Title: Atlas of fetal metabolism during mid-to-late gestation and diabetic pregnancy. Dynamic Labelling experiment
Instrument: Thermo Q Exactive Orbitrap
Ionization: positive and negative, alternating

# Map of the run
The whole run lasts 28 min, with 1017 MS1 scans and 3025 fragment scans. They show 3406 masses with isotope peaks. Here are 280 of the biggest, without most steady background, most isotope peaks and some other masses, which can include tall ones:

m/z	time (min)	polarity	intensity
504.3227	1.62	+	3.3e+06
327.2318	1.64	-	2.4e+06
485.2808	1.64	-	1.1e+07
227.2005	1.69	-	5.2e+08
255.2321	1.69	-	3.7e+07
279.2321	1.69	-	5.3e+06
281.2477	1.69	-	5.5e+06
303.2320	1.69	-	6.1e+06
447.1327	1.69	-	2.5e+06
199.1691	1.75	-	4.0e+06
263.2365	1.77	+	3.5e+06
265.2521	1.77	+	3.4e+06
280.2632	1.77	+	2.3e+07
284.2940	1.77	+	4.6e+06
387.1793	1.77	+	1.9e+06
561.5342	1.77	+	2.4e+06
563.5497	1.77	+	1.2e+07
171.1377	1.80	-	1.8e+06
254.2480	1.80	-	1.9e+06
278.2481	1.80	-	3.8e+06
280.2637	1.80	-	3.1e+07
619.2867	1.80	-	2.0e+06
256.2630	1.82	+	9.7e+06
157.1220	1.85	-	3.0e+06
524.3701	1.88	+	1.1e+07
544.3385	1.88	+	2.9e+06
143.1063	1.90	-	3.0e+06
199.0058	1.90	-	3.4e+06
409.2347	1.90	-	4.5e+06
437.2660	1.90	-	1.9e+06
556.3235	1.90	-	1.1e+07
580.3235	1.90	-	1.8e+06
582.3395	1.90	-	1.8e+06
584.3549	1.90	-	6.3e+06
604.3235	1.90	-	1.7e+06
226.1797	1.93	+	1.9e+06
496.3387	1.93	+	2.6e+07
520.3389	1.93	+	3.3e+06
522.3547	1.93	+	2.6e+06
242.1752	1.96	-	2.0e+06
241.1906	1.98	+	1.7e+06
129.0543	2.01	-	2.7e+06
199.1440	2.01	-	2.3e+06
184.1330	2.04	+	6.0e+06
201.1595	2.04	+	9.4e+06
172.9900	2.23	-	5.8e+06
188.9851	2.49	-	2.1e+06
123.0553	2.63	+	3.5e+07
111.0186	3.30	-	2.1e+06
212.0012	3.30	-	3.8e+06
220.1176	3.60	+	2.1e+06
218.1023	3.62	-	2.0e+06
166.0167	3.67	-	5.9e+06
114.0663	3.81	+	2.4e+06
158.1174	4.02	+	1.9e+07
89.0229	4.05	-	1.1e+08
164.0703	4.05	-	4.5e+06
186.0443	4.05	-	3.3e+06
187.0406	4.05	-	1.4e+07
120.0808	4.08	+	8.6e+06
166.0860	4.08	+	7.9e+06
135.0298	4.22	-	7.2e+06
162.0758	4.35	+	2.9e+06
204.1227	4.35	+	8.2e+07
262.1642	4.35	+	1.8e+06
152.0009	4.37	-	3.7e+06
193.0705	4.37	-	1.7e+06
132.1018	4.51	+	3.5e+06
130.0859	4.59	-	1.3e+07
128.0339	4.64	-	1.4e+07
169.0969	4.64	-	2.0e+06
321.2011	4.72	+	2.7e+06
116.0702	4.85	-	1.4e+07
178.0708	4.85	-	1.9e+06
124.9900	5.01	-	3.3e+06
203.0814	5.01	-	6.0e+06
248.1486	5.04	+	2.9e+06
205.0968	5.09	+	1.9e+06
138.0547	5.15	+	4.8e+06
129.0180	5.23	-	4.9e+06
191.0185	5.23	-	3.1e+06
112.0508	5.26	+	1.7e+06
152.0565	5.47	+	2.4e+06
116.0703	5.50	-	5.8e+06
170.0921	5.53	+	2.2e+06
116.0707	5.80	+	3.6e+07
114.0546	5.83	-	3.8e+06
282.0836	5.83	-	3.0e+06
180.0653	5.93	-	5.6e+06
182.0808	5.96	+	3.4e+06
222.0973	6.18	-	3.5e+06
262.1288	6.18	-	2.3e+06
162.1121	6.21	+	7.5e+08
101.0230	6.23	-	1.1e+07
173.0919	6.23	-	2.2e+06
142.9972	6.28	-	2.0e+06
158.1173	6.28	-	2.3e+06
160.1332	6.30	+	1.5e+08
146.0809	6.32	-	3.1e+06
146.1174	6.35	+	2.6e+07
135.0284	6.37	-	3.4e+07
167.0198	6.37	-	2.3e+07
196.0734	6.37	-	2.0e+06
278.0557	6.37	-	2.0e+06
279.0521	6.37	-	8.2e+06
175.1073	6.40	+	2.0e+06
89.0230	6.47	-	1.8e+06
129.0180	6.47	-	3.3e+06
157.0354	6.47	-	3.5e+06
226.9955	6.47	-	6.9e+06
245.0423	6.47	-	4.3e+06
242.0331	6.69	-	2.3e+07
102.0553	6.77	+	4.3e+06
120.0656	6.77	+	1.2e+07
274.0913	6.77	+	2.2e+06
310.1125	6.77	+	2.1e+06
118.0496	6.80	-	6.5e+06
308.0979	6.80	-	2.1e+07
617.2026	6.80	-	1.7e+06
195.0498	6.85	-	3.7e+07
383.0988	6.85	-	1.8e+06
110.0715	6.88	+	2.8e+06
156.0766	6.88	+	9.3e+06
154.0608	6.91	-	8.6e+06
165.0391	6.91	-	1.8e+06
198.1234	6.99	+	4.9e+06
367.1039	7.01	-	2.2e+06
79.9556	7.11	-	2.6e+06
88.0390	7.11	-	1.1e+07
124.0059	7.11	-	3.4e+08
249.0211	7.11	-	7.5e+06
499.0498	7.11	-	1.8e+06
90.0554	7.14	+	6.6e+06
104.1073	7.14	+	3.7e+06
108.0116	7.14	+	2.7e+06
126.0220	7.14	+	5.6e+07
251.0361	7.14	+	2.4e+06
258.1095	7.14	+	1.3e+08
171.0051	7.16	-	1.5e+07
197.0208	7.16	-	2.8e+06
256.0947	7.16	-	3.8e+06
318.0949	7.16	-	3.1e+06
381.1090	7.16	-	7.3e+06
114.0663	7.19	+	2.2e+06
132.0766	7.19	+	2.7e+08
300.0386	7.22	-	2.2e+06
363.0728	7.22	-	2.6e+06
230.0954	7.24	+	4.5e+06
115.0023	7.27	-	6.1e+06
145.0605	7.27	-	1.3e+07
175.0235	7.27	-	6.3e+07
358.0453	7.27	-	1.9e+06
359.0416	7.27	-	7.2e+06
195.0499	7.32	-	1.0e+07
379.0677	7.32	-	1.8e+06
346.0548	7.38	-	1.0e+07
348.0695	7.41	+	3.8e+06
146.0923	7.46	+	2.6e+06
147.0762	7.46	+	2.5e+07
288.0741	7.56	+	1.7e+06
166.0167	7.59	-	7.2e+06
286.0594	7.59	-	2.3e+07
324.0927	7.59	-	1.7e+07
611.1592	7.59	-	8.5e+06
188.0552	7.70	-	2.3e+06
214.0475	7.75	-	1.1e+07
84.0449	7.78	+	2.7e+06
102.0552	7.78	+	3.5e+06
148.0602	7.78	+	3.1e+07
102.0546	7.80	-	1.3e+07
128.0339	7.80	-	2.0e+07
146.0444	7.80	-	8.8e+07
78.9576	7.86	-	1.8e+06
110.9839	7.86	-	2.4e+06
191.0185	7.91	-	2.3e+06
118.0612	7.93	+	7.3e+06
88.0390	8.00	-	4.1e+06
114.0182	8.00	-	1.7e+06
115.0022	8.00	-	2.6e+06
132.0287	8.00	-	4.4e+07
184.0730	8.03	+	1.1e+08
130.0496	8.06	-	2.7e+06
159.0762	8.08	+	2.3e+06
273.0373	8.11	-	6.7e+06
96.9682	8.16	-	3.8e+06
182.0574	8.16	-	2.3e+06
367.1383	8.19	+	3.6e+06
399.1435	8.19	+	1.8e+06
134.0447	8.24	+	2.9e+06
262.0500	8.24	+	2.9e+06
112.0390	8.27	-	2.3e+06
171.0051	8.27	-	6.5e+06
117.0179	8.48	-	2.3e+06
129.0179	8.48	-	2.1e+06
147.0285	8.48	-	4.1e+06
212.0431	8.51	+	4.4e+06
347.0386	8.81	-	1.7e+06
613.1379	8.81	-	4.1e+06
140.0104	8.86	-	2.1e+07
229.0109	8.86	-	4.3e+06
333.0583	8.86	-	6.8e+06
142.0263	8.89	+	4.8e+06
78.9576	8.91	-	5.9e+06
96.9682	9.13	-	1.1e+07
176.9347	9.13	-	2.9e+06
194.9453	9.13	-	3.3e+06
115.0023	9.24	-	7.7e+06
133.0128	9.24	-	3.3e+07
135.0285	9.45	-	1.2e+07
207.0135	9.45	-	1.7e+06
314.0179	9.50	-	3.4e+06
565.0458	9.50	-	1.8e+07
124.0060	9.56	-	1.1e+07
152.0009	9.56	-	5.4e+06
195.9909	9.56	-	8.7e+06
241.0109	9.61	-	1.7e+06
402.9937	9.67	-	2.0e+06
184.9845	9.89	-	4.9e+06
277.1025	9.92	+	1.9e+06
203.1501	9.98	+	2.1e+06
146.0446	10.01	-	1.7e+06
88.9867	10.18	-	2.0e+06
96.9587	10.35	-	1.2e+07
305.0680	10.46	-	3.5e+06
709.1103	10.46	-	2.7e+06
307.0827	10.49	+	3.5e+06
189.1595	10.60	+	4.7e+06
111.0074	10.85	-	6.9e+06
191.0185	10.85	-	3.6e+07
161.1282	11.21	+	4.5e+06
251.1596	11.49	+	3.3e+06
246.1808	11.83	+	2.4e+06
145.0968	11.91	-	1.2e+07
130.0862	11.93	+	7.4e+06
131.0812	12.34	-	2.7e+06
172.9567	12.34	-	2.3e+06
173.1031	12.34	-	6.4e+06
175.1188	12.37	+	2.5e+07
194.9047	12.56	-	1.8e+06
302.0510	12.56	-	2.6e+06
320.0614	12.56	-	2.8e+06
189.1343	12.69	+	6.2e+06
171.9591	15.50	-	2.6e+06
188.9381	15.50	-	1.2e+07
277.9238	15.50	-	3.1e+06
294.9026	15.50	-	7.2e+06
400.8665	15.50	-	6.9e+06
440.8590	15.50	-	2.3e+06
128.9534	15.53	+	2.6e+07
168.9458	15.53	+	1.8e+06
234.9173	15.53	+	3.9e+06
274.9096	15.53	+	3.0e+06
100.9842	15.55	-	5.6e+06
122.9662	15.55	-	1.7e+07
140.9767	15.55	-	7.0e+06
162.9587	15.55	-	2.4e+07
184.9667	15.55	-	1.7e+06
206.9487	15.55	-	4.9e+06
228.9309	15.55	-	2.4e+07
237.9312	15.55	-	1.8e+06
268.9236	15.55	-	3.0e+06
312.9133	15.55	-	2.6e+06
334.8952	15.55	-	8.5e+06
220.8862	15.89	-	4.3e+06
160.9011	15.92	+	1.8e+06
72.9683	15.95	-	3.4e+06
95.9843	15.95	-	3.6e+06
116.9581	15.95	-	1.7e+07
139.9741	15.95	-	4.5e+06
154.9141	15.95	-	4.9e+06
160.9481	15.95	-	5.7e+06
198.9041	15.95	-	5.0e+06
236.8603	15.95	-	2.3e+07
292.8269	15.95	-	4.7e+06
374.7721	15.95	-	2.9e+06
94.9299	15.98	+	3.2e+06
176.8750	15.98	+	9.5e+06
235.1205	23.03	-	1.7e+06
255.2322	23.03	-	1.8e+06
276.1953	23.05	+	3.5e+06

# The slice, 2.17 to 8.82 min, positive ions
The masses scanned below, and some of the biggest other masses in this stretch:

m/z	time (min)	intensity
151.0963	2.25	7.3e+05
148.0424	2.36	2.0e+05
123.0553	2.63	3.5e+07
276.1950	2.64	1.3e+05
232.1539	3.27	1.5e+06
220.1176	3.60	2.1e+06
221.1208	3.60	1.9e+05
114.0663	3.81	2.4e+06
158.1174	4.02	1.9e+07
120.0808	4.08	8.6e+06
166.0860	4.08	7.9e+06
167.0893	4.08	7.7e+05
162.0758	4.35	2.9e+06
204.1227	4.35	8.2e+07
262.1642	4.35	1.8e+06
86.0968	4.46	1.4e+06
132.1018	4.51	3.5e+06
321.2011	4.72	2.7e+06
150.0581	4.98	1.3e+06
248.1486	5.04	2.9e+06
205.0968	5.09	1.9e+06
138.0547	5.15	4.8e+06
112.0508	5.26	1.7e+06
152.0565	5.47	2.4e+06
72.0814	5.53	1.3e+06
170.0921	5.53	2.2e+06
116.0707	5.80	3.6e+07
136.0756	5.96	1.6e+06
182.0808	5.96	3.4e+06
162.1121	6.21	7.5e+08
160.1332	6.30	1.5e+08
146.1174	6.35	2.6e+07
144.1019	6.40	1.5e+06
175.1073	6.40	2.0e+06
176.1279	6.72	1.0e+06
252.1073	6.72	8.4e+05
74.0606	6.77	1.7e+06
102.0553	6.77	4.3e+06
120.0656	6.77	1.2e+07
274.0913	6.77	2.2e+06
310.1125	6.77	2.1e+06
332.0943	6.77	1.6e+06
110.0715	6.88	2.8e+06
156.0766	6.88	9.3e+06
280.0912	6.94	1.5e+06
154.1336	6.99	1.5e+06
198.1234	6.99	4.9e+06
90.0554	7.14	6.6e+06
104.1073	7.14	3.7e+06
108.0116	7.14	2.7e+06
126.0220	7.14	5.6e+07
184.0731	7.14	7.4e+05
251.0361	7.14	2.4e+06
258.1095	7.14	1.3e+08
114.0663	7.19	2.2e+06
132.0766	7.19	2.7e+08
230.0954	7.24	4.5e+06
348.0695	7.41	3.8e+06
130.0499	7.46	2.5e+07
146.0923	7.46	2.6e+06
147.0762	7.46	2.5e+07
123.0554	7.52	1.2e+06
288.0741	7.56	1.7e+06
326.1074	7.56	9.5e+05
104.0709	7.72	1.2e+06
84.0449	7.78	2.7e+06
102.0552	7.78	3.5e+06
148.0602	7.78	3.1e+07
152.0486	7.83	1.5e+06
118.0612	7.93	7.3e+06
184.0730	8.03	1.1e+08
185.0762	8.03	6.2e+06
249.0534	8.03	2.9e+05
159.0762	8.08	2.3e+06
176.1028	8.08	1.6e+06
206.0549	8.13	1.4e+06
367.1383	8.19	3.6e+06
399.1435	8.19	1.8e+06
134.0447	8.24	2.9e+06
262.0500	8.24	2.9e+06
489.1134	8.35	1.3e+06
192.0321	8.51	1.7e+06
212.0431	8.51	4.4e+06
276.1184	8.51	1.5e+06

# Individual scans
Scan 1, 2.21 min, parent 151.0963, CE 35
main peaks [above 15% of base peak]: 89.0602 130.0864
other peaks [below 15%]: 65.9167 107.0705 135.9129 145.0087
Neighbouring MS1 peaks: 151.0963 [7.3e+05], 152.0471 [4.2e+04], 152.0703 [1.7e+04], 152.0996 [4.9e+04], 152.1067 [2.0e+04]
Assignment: Ion C6H15O4+, likely [M+H]+ of C6H14O4; structure open.
Annotated peaks:
  89.0602 C4H9O2+ loss of C2H6O2
  107.0705 C4H11O3+ loss of C2H4O
Candidates for C6H14O4 [M+H]+, with the chance of each:
  Triethylene glycol, OCCOCCOCCO 0.46
  not listed 0.54

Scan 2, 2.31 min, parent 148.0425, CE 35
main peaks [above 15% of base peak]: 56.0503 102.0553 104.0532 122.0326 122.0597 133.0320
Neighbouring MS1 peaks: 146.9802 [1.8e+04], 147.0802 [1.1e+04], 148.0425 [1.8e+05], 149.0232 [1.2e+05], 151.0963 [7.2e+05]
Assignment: Ion formula probably C5H10NO2S+.
Annotated peaks:
  56.0503 C3H6N+ loss of C2H4O2S
  102.0553 C4H8NO2+ loss of CH2S
  104.0532 C4H10NS+ loss of CO2
Candidates for C5H11NO3S [M+H-H2O]+, with the chance of each:
  2-(hydroxyamino)-4-methylsulfanylbutanoic acid, CSCCC(NO)C(=O)O 0.11
  not listed 0.89

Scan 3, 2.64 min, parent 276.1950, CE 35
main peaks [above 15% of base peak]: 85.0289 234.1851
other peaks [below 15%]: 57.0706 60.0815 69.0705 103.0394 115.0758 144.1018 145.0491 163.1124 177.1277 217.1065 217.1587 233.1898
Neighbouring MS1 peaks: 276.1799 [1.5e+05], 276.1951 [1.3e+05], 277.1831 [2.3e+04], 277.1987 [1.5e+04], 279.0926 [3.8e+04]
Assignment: Composition C17H26NO2+; not identified further. A better scan would help confirm this. The spectrum may be mixed.
Annotated peaks:
  57.0706 C4H9+
  60.0815 C3H10N+
  69.0705 C5H9+
  85.0289 C4H5O2+
  115.0758 C6H11O2+
  144.1018 C7H14NO2+
  177.1277 C12H17O+ loss of C5H9NO
  233.1898 C16H25O+ loss of HNCO
  234.1851 C15H24NO+ loss of C2H2O

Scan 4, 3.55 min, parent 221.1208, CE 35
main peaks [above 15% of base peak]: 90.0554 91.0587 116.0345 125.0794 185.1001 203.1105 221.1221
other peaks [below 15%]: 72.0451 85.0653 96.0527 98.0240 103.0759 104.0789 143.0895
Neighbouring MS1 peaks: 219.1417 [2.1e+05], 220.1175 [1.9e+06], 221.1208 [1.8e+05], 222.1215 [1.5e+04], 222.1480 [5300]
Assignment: Composition C9H18NO5+; not identified further. What was isolated is the M+1 isotope of that ion.

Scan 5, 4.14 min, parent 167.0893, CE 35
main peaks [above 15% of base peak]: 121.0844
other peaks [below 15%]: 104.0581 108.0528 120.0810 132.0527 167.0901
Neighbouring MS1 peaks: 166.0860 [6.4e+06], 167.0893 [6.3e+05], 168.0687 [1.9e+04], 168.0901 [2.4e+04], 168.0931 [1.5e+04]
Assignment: Composition C9H12NO2+; not identified further. What was isolated is the M+1 isotope of that ion.

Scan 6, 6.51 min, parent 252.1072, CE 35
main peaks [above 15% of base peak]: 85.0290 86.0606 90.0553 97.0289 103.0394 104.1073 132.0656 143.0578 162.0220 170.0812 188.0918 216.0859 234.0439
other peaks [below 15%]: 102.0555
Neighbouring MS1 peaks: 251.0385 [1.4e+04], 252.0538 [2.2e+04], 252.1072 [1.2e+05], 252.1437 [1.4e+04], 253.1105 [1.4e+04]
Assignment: Tentatively CC(NC(C=O)C(O)C(O)C(O)CO)C(=O)O (C9H17NO7, [M+H]+).
Annotated peaks:
  85.0290 C4H5O2+
  86.0606 C4H8NO+
  90.0553 C3H8NO2+
  97.0289 C5H5O2+
  102.0555 C4H8NO2+
  103.0394 C4H7O3+
  104.1073 C5H14NO+
  132.0656 C5H10NO3+
  170.0812 C8H12NO3+
  188.0918 C8H14NO4+ loss of CH2O2 + H2O
  216.0859 C9H14NO5+ loss of 2 H2O
Candidates for C9H17NO7 [M+H]+, with the chance of each:
  CC(NC(C=O)C(O)C(O)C(O)CO)C(=O)O 0.53
  N-(1-deoxy-fructopyranos-1-yl)-alanine betaine, CC(NCC1(O)OCC(O)C(O)C1O)C(=O)O 0.14
  N-(1-Deoxy-1-fructosyl)alanine, CC(NCC1(O)OC(CO)C(O)C1O)C(=O)O 0.09
  not listed 0.24

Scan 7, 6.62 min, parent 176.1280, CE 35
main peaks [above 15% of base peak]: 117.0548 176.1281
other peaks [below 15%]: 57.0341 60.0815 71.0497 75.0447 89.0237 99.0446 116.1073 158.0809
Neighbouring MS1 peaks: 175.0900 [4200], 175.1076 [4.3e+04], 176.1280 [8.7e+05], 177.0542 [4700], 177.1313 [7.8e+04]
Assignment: Composition C8H18NO3+; not identified further.
Annotated peaks:
  57.0341 C3H5O+
  60.0815 C3H10N+
  71.0497 C4H7O+
  99.0446 C5H7O2+
  116.1073 C6H14NO+ loss of C2H4O2
  117.0548 C5H9O3+ loss of C3H9N
  176.1281 precursor

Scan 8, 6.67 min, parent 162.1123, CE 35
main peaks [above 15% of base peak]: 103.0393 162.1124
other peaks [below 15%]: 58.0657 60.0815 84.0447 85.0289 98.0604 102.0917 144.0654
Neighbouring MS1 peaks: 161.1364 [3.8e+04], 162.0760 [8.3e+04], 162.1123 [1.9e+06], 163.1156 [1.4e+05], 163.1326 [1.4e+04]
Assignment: Composition C7H16NO3+; not identified further.
Annotated peaks:
  60.0815 C3H10N+
  85.0289 C4H5O2+
  102.0917 C5H12NO+ loss of C2H4O2
  103.0393 C4H7O3+ loss of C3H9N
  162.1124 precursor

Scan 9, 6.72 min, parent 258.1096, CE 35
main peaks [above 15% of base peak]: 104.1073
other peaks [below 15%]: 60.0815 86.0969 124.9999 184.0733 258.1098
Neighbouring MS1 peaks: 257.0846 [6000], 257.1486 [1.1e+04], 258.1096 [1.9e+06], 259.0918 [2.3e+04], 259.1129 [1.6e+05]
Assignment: Level 2: Glycero-3-phosphocholine | C8H21NO6P | [M]+ | C[N+](C)(C)CCOP(=O)(O)OCC(O)CO.
Annotated peaks:
  60.0815 C3H10N+
  86.0969 C5H12N+
  104.1073 C5H14NO+
  124.9999 C2H6O4P+
  184.0733 C5H15NO4P+ loss of C3H6O2
  258.1098 precursor

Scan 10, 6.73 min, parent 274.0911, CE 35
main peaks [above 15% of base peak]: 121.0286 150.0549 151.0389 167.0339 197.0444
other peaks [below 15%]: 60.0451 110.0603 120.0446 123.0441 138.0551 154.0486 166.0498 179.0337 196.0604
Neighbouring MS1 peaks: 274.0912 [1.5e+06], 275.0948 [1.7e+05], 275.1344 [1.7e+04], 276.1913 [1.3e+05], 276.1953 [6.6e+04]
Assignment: Ion C11H16NO7+, likely [M+H-2H2O]+ of C11H19NO9; structure open.
Annotated peaks:
  60.0451 C2H6NO+
  110.0603 C6H8NO+
  120.0446 C7H6NO+
  121.0286 C7H5O2+
  123.0441 C7H7O2+
  138.0551 C7H8NO2+
  150.0549 C8H8NO2+
  151.0389 C8H7O3+
  166.0498 C8H8NO3+
  167.0339 C8H7O4+
  179.0337 C9H7O4+
  196.0604 C9H10NO4+ loss of C2H6O3
  197.0444 C9H9O5+ loss of C2H7NO2

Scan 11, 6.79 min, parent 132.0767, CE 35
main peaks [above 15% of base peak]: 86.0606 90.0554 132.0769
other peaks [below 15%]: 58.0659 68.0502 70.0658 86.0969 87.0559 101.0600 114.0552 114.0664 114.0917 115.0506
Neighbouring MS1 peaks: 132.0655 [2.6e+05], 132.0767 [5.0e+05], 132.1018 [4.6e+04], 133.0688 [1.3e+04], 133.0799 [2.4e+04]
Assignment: Level 2: Creatine | C4H9N3O2 | [M+H]+ | CN(CC(=O)O)C(=N)N.
Annotated peaks:
  58.0659 C3H8N+ loss of CH2N2O2
  87.0559 C3H7N2O+ loss of CH3NO
  90.0554 C3H8NO2+ loss of CH2N2
  114.0664 C4H8N3O+ loss of H2O
  115.0506 C4H7N2O2+ loss of NH3
  132.0769 precursor

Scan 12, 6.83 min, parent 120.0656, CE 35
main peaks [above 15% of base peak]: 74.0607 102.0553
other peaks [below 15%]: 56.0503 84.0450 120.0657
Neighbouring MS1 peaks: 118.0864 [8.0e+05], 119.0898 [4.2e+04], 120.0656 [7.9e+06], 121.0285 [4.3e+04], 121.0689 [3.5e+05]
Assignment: Ion C4H10NO3+, likely [M+H]+ of C4H9NO3; structure open.
Annotated peaks:
  56.0503 C3H6N+ loss of CH2O2 + H2O
  74.0607 C3H8NO+ loss of CH2O2
  84.0450 C4H6NO+ loss of 2 H2O
  102.0553 C4H8NO2+ loss of H2O
  120.0657 precursor
Candidates for C4H9NO3 [M+H]+, with the chance of each:
  threonine, CC(O)C(N)C(=O)O 0.16
  not listed 0.84

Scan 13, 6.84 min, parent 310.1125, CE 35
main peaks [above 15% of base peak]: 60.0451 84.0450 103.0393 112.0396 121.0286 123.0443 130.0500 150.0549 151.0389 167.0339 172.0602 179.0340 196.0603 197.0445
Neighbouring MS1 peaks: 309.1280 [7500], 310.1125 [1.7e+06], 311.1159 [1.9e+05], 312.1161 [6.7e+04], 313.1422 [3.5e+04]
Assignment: Elutes with scan 10, and together they fit one molecule, C11H19NO9, as [M+H-2H2O]+ there and [M+H]+ here. So this ion is probably C11H20NO9+.
Annotated peaks:
  60.0451 C2H6NO+
  84.0450 C4H6NO+
  103.0393 C4H7O3+
  112.0396 C5H6NO2+
  121.0286 C7H5O2+
  123.0443 C7H7O2+
  130.0500 C5H8NO3+
  150.0549 C8H8NO2+
  151.0389 C8H7O3+
  167.0339 C8H7O4+
  172.0602 C7H10NO4+
  179.0340 C9H7O4+
  196.0603 C9H10NO4+
  197.0445 C9H9O5+

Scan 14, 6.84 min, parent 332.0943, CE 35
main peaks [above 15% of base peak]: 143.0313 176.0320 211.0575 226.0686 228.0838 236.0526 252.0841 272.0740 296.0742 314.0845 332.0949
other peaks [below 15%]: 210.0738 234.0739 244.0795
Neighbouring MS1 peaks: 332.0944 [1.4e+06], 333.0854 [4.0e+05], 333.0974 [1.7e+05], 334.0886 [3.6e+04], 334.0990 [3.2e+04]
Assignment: Tentatively CC(=O)NC1CC(O)(C(=O)O)OC(C(O)C(O)CO)C1O or a related isomer (C11H19NO9, [M+Na]+).
Annotated peaks:
  143.0313 C4H8NaO4+
  210.0738 C8H13NNaO4+
  211.0575 C8H12NaO5+
  226.0686 C8H13NNaO5+
  228.0838 C8H15NNaO5+
  244.0795 C8H15NNaO6+ loss of C3H4O3
  252.0841 C10H15NNaO5+ loss of CH4O4
  272.0740 C9H15NNaO7+ loss of C2H4O2
  314.0845 C11H17NNaO8+ loss of H2O
  332.0949 precursor

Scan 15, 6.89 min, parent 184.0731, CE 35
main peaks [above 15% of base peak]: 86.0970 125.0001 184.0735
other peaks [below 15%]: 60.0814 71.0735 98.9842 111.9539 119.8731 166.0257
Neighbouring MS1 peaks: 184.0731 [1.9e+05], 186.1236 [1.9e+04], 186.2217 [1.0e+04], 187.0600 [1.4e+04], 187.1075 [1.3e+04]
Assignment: Appears at about the same time as scan 9, whose fragments include this mass, so it may be a piece formed before the scan. Going by this scan only: Composition C5H15NO4P+; not identified further.
Annotated peaks:
  60.0814 C3H10N+
  86.0970 C5H12N+ loss of H3PO4
  125.0001 C2H6O4P+ loss of C3H9N
  184.0735 precursor

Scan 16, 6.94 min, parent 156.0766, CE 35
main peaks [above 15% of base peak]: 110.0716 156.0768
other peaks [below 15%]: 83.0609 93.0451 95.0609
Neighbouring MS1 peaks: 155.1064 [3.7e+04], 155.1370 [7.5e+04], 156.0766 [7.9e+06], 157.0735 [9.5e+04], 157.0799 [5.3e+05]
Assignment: Best structure, with high confidence: histidine, NC(Cc1c[nH]cn1)C(=O)O (C6H9N3O2, [M+H]+).
Annotated peaks:
  95.0609 C5H7N2+ loss of CH3NO2
  110.0716 C5H8N3+ histidine immonium
  156.0768 precursor
Candidates for C6H9N3O2 [M+H]+, with the chance of each:
  histidine, NC(Cc1c[nH]cn1)C(=O)O 0.91
  not listed 0.09

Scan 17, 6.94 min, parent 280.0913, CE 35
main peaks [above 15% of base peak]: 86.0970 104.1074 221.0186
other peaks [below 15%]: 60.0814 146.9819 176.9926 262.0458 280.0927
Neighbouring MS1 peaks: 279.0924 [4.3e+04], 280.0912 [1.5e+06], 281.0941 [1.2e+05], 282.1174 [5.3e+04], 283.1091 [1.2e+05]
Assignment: Best structure, with high confidence: Glycero-3-phosphocholine, C[N+](C)(C)CCOP(=O)([O-])OCC(O)CO (C8H20NO6P, [M+Na]+).
Annotated peaks:
  86.0970 C5H12N+
  104.1074 C5H14NO+ choline
  221.0186 C5H11NaO6P+ loss of C3H9N
  280.0927 precursor
Candidates for C8H20NO6P [M+Na]+, with the chance of each:
  Glycero-3-phosphocholine, C[N+](C)(C)CCOP(=O)([O-])OCC(O)CO 0.98
  not listed 0.02

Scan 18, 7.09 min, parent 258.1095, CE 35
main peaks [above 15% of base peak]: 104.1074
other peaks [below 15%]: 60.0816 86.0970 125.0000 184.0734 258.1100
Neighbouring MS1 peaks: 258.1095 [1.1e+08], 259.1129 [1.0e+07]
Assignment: [M]+ of Glycero-3-phosphocholine (C8H21NO6P); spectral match. C[N+](C)(C)CCOP(=O)(O)OCC(O)CO.
Annotated peaks:
  60.0816 C3H10N+
  86.0970 C5H12N+
  104.1074 C5H14NO+
  125.0000 C2H6O4P+
  184.0734 C5H15NO4P+ loss of C3H6O2
  258.1100 precursor

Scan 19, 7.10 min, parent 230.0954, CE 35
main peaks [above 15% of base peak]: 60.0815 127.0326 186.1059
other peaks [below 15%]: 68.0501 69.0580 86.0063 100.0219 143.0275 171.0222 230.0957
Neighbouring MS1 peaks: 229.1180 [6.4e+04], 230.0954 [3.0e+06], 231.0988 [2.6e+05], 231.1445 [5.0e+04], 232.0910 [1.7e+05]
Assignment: Ergothioneine, C9H16N3O2S, [M]+, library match (level 2). SMILES C[N+](C)(C)C(Cc1c[nH]c(=S)[nH]1)C(=O)O.
Annotated peaks:
  60.0815 C3H10N+ protonated trimethylamine
  68.0501 C4H6N+
  86.0063 C3H4NS+
  100.0219 C4H6NS+
  127.0326 C5H7N2S+
  171.0222 C6H7N2O2S+ loss of C3H9N
  186.1059 C8H16N3S+ loss of CO2
  230.0957 precursor

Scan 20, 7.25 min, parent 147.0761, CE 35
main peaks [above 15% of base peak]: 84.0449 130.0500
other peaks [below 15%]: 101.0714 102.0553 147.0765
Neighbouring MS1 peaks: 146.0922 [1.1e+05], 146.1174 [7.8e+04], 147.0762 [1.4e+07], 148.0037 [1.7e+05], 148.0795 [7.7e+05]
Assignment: Best structure, with high confidence: Glutamine, NC(=O)CCC(N)C(=O)O (C5H10N2O3, [M+H]+).
Annotated peaks:
  84.0449 C4H6NO+ loss of CH5NO2
  101.0714 C4H9N2O+ loss of CH2O2
  130.0500 C5H8NO3+ loss of NH3
  147.0765 precursor
Candidates for C5H10N2O3 [M+H]+, with the chance of each:
  Glutamine, NC(=O)CCC(N)C(=O)O 0.91
  not listed 0.09

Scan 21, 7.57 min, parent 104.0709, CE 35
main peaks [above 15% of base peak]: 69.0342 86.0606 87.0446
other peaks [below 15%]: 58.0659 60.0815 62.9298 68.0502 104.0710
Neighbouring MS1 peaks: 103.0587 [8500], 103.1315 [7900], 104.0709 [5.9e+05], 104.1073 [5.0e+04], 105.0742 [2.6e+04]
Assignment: [M+H]+, C4H9NO2, NCCCC(=O)O, gamma-Aminobutyric acid [level 2] The spectrum does not separate it from 3-aminoisobutanoic acid (CC(CN)C(=O)O).
Annotated peaks:
  60.0815 C3H10N+ loss of CO2
  68.0502 C4H6N+ loss of 2 H2O
  69.0342 C4H5O+ loss of H2O + NH3
  86.0606 C4H8NO+ loss of H2O
  87.0446 C4H7O2+ loss of NH3
  104.0710 precursor

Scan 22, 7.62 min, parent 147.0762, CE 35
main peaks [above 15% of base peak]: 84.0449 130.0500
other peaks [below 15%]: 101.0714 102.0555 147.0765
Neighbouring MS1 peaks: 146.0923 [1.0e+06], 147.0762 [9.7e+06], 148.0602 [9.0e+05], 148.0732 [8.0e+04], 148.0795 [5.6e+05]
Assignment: Best structure, with high confidence: Glutamine, NC(=O)CCC(N)C(=O)O (C5H10N2O3, [M+H]+).
Annotated peaks:
  84.0449 C4H6NO+ loss of CH5NO2
  101.0714 C4H9N2O+ loss of CH2O2
  130.0500 C5H8NO3+ loss of NH3
  147.0765 precursor
Candidates for C5H10N2O3 [M+H]+, with the chance of each:
  Glutamine, NC(=O)CCC(N)C(=O)O 0.91
  not listed 0.09

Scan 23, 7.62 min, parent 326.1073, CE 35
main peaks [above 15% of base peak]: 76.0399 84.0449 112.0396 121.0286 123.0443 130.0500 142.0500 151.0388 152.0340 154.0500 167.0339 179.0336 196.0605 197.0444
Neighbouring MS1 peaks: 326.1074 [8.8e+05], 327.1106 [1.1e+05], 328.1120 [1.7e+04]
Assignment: [M+H]+ of N-Glycolylneuraminic acid (C11H19NO10); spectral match. O=C(CO)NC1C(O)CC(O)(C(=O)O)OC1C(O)C(O)CO.
Annotated peaks:
  76.0399 C2H6NO2+
  84.0449 C4H6NO+
  112.0396 C5H6NO2+
  121.0286 C7H5O2+
  123.0443 C7H7O2+
  130.0500 C5H8NO3+
  142.0500 C6H8NO3+
  151.0388 C8H7O3+
  152.0340 C7H6NO3+
  154.0500 C7H8NO3+
  167.0339 C8H7O4+
  179.0336 C9H7O4+
  196.0605 C9H10NO4+
  197.0444 C9H9O5+

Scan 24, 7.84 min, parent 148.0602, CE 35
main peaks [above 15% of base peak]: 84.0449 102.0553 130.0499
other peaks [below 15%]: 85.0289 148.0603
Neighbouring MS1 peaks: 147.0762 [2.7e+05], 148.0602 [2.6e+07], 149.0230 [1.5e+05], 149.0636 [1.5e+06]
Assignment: Best structure, with high confidence: glutamic acid, NC(CCC(=O)O)C(=O)O (C5H9NO4, [M+H]+). Class: Carboxylic acids and derivatives.
Annotated peaks:
  84.0449 C4H6NO+ loss of CH2O2 + H2O
  102.0553 C4H8NO2+ loss of CH2O2
  130.0499 C5H8NO3+ loss of H2O
  148.0603 precursor
Candidates for C5H9NO4 [M+H]+, with the chance of each:
  glutamic acid, NC(CCC(=O)O)C(=O)O 0.94
  not listed 0.06

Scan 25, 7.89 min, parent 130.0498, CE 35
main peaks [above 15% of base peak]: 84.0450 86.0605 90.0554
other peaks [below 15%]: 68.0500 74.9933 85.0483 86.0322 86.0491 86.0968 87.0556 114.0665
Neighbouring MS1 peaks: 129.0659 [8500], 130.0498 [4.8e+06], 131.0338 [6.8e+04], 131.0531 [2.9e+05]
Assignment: This mass peaks at the same time as that of scan 20, and together they fit one molecule, C5H10N2O3, as [M+H]+ there and [M+H-NH3]+ here. From this scan alone: Tentatively glutamic acid, NC(CCC(=O)O)C(=O)O (C5H9NO4, [M+H-H2O]+). Another ion of the same compound would help confirm this.
Annotated peaks:
  84.0450 C4H6NO+ loss of CH2O2
  86.0605 C4H8NO+ loss of CO2

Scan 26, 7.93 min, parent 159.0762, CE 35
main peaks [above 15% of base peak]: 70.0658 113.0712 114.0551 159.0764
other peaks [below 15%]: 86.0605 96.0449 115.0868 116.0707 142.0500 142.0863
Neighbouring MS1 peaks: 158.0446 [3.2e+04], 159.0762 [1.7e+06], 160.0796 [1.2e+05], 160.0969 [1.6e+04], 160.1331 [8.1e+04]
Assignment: Composition C6H11N2O3+; not identified further. Class: Carboxylic acids and derivatives.
Annotated peaks:
  70.0658 C4H8N+ loss of C2H3NO3
  113.0712 C5H9N2O+ loss of CH2O2
  114.0551 C5H8NO2+ loss of CH3NO
  115.0868 C5H11N2O+ loss of CO2
  116.0707 C5H10NO2+ loss of HNCO
  159.0764 precursor

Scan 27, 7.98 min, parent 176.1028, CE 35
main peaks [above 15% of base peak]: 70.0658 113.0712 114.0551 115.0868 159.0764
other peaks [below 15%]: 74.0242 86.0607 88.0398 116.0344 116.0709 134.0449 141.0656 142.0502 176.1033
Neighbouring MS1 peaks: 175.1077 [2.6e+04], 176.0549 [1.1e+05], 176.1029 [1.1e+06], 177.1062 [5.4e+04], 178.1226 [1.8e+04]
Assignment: C6H13N3O3, seen as [M+H]+. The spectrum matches Citrulline, NC(=O)NCCCC(N)C(=O)O (MSI level 2).
Annotated peaks:
  70.0658 C4H8N+
  86.0607 C4H8NO+ loss of C2H6N2O2
  113.0712 C5H9N2O+ loss of CH5NO2
  114.0551 C5H8NO2+ loss of CH6N2O
  115.0868 C5H11N2O+ loss of CH3NO2
  116.0709 C5H10NO2+ loss of CH4N2O
  141.0656 C6H9N2O2+ loss of H2O + NH3
  159.0764 C6H11N2O3+ loss of NH3
  176.1033 precursor

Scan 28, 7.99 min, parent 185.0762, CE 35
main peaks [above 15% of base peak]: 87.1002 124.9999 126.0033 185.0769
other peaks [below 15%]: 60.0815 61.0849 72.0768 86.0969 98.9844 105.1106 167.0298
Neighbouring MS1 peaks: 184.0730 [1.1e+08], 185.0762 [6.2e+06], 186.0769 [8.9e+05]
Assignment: Composition C5H15NO4P+; not identified further. What was isolated is the M+1 isotope of that ion.

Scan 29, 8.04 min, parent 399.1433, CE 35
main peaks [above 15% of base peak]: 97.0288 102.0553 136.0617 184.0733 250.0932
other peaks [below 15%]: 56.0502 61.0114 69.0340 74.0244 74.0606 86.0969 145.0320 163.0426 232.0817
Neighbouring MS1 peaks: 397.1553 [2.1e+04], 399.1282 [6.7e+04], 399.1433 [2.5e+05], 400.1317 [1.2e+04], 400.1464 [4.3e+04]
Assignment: Neutral formula C15H22N6O5S ([M+H]+); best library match S-adenosyl-L-methionine, SMILES C[S+](CCC(N)C(=O)[O-])CC1OC(n2cnc3c(N)ncnc32)C(O)C1O.
Annotated peaks:
  56.0502 C3H6N+
  61.0114 C2H5S+
  69.0340 C4H5O+
  74.0244 C2H4NO2+
  74.0606 C3H8NO+
  97.0288 C5H5O2+
  102.0553 C4H8NO2+
  136.0617 C5H6N5+ protonated adenine
  145.0320 C6H9O2S+
  163.0426 C6H11O3S+
  250.0932 C10H12N5O3+

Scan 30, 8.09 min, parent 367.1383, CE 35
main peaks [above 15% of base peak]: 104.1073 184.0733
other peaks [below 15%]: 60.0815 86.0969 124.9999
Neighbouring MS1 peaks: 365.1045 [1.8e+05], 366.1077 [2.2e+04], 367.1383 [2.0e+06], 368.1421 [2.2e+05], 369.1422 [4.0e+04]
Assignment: Composition C10H29N2O8P2+; not identified further. Another ion of the same compound would help confirm this.
Annotated peaks:
  86.0969 C5H12N+
  104.1073 C5H14NO+
  184.0733 C5H15NO4P+

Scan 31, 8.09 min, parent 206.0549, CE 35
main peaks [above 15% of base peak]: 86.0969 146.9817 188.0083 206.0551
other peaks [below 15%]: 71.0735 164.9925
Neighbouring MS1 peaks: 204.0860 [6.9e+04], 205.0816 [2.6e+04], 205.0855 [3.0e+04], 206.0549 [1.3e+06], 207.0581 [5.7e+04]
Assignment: Likely Phosphocholine, C[N+](C)(C)CCOP(=O)([O-])O (C5H14NO4P, [M+Na]+).
Annotated peaks:
  86.0969 C5H12N+
  146.9817 C2H5NaO4P+ loss of C3H9N
  206.0551 precursor
Candidates for C5H14NO4P [M+Na]+, with the chance of each:
  Phosphocholine, C[N+](C)(C)CCOP(=O)([O-])O 0.74
  not listed 0.26

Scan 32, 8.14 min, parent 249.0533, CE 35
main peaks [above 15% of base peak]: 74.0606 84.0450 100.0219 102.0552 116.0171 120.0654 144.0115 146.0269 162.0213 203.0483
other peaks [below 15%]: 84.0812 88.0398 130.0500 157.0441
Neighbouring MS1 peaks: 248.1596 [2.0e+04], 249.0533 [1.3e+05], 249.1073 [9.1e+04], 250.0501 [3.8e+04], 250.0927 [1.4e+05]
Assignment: Ion C8H13N2O5S+, likely [M+H]+ of C8H12N2O5S; structure open. Class: Carboxylic acids and derivatives. A better scan would help confirm this.
Annotated peaks:
  74.0606 C3H8NO+
  84.0450 C4H6NO+
  84.0812 C5H10N+
  88.0398 C3H6NO2+
  100.0219 C4H6NS+
  102.0552 C4H8NO2+
  116.0171 C4H6NOS+
  120.0654 C4H10NO3+
  130.0500 C5H8NO3+
  144.0115 C5H6NO2S+
  146.0269 C5H8NO2S+
  162.0213 C5H8NO3S+ loss of C3H5NO2
  203.0483 C7H11N2O3S+ loss of CH2O2
Candidates for C8H12N2O5S [M+H]+, with the chance of each:
  CC1(C(=O)O)NC(C(=O)NCC(=O)O)CS1 (in silico) 0.16
  O=C(O)CNC(=O)C1CSCC(C(=O)O)N1 (in silico) 0.03
  not listed 0.81

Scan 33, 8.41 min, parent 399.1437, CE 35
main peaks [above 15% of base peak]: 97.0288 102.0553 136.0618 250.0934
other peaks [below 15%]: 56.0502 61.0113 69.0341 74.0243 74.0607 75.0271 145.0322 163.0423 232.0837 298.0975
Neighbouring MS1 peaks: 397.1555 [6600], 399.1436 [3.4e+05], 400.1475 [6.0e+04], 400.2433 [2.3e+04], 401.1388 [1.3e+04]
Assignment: Neutral formula C15H22N6O5S ([M+H]+); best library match S-adenosyl-L-methionine, SMILES C[S+](CCC(N)C(=O)[O-])CC1OC(n2cnc3c(N)ncnc32)C(O)C1O.
Annotated peaks:
  56.0502 C3H6N+
  61.0113 C2H5S+
  69.0341 C4H5O+
  74.0243 C2H4NO2+
  74.0607 C3H8NO+
  97.0288 C5H5O2+
  102.0553 C4H8NO2+
  136.0618 C5H6N5+ protonated adenine
  145.0322 C6H9O2S+
  163.0423 C6H11O3S+
  250.0934 C10H12N5O3+
  298.0975 C11H16N5O3S+

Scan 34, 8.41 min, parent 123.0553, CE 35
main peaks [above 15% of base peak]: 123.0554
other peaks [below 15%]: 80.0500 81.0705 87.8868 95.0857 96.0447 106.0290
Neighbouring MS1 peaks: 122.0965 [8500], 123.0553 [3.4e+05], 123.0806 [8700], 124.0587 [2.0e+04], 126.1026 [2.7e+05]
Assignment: Composition C6H7N2O+; not identified further.
Annotated peaks:
  80.0500 C5H6N+ loss of HNCO
  96.0447 C5H6NO+ loss of HCN
  106.0290 C6H4NO+ loss of NH3
  123.0554 precursor

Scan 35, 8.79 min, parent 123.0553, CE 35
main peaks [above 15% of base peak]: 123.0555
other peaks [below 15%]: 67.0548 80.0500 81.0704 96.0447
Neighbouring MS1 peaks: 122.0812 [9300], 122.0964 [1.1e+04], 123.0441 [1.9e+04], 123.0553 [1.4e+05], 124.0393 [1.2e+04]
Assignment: Tentatively Nicotinamide, NC(=O)c1cccnc1 or a related isomer (C6H6N2O, [M+H]+). Class: Pyridines and derivatives.
Annotated peaks:
  67.0548 C5H7+ loss of CN2O
  80.0500 C5H6N+ loss of HNCO
  96.0447 C5H6NO+ loss of HCN
  123.0555 precursor
Candidates for C6H6N2O [M+H]+, with the chance of each:
  Nicotinamide, NC(=O)c1cccnc1 0.39
  Isonicotinamide, NC(=O)c1ccncc1 0.08
  not listed 0.53

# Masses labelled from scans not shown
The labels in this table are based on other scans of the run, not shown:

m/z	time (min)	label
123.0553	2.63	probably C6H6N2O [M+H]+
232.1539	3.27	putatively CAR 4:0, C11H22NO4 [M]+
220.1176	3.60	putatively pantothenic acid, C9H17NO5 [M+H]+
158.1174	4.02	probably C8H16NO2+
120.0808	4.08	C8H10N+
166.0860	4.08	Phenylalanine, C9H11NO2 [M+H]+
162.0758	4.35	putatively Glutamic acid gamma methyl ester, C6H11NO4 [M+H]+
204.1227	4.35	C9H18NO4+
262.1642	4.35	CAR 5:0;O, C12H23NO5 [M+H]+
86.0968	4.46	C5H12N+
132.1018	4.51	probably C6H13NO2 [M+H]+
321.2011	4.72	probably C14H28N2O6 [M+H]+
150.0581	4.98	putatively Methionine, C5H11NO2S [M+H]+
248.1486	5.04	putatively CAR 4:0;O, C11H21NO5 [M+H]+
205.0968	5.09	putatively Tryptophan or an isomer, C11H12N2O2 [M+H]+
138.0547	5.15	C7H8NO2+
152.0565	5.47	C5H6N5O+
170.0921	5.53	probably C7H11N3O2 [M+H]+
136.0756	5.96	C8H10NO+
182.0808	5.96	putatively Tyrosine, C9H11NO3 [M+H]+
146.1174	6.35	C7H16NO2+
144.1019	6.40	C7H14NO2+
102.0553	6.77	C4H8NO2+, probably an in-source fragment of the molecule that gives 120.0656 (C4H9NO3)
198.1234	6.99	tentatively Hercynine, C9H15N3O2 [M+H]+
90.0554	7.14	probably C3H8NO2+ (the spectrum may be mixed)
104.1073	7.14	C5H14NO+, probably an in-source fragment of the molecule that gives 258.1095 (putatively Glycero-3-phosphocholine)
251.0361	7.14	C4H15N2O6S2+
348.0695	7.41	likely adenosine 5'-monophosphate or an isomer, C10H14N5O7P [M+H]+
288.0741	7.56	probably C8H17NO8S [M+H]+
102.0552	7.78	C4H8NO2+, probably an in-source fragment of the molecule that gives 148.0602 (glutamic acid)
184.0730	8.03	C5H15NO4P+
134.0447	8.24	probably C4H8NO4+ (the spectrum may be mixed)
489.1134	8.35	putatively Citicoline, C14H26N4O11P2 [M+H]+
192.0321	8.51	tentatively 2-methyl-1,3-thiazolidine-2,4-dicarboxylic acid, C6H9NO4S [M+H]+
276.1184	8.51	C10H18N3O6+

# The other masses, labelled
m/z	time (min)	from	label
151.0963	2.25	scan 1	probably C6H14O4 [M+H]+
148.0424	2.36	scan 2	tentatively C5H10NO2S+
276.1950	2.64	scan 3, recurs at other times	probably C17H26NO2+ (the spectrum may be mixed) (perhaps background, or a peak's tail)
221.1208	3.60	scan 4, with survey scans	probably an isotope peak of 220.1176
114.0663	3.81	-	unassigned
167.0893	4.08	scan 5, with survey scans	probably an isotope peak of 166.0860
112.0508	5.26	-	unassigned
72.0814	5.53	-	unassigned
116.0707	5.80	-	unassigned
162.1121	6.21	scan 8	C7H16NO3+
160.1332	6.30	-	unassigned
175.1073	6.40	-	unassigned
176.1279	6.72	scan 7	C8H18NO3+
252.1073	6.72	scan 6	tentatively CC(NC(C=O)C(O)C(O)C(O)CO)C(=O)O, C9H17NO7 [M+H]+
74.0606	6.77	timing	probably an in-source fragment of the molecule that gives 120.0656 (C4H9NO3)
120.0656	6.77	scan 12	probably C4H9NO3 [M+H]+
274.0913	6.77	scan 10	probably C11H19NO9 [M+H-2H2O]+
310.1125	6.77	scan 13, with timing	probably [M+H]+ of the molecule that gives 332.0943 (tentatively CC(=O)NC1CC(O)(C(=O)O)OC(C(O)C(O)CO)C1O or an isomer)
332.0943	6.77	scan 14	tentatively CC(=O)NC1CC(O)(C(=O)O)OC(C(O)C(O)CO)C1O or an isomer, C11H19NO9 [M+Na]+
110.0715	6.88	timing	probably an in-source fragment of the molecule that gives 156.0766 (histidine)
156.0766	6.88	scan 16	histidine, C6H9N3O2 [M+H]+
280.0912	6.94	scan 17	Glycero-3-phosphocholine, C8H20NO6P [M+Na]+
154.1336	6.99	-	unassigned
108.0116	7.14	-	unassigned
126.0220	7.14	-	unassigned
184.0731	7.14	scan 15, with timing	C5H15NO4P+, probably an in-source fragment of the molecule that gives 258.1095 (putatively Glycero-3-phosphocholine)
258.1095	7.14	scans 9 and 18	putatively Glycero-3-phosphocholine, C8H21NO6P [M]+
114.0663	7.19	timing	probably [M+H-H2O]+ of the molecule that gives 132.0766 (putatively Creatine)
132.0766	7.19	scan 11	putatively Creatine, C4H9N3O2 [M+H]+
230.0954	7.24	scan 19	putatively Ergothioneine, C9H16N3O2S [M]+
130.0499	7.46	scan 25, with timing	tentatively glutamic acid, C5H9NO4 [M+H-H2O]+, though it may just be [M+H-NH3]+ of the molecule that gives 147.0762 (Glutamine)
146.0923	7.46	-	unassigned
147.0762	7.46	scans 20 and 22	Glutamine, C5H10N2O3 [M+H]+
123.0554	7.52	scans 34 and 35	tentatively Nicotinamide or an isomer, C6H6N2O [M+H]+
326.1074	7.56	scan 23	putatively N-Glycolylneuraminic acid, C11H19NO10 [M+H]+
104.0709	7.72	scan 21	putatively gamma-Aminobutyric acid or an isomer, C4H9NO2 [M+H]+
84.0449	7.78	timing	probably an in-source fragment of the molecule that gives 148.0602 (glutamic acid)
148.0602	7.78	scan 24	glutamic acid, C5H9NO4 [M+H]+
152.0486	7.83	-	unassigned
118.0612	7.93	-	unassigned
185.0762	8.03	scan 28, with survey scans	probably an isotope peak of 184.0730
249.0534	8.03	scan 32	probably C8H12N2O5S [M+H]+
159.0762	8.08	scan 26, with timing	probably [M+H-NH3]+ of the molecule that gives 176.1028 (putatively Citrulline)
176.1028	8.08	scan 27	putatively Citrulline, C6H13N3O3 [M+H]+
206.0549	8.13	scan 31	likely Phosphocholine, C5H14NO4P [M+Na]+
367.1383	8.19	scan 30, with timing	probably [2M+H]+ of the molecule that gives 206.0549 (likely Phosphocholine)
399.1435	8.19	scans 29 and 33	putatively S-adenosyl-L-methionine, C15H22N6O5S [M+H]+
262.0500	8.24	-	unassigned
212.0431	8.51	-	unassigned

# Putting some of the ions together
- At 6.77 min, 2 masses probably come from one molecule, tentatively CC(=O)NC1CC(O)(C(=O)O)OC(C(O)C(O)CO)C1O or an isomer (C11H19NO9): 332.0943 [M+Na]+ and 310.1125 [M+H]+.
- At 6.77 min, 3 masses probably come from one molecule, C4H9NO3: 120.0656 [M+H]+, 74.0606 fragment and 102.0553 fragment.
- At 6.88 min, 2 masses probably come from one molecule, histidine (C6H9N3O2): 156.0766 [M+H]+ and 110.0715 fragment.
- At 7.14 min, 3 masses probably come from one molecule, putatively Glycero-3-phosphocholine (C8H21NO6P): 258.1095 [M]+, 104.1073 fragment and 184.0731 fragment.
- At 7.19 min, 2 masses probably come from one molecule, putatively Creatine (C4H9N3O2): 132.0766 [M+H]+ and 114.0663 [M+H-H2O]+.
- At 7.78 min, 3 masses probably come from one molecule, glutamic acid (C5H9NO4): 148.0602 [M+H]+, 84.0449 fragment and 102.0552 fragment.
- At 8.08 min, 2 masses probably come from one molecule, putatively Citrulline (C6H13N3O3): 176.1028 [M+H]+ and 159.0762 [M+H-NH3]+.
- At 8.13 min, 2 masses probably come from one molecule, likely Phosphocholine (C5H14NO4P): 206.0549 [M+Na]+ and 367.1383 [2M+H]+.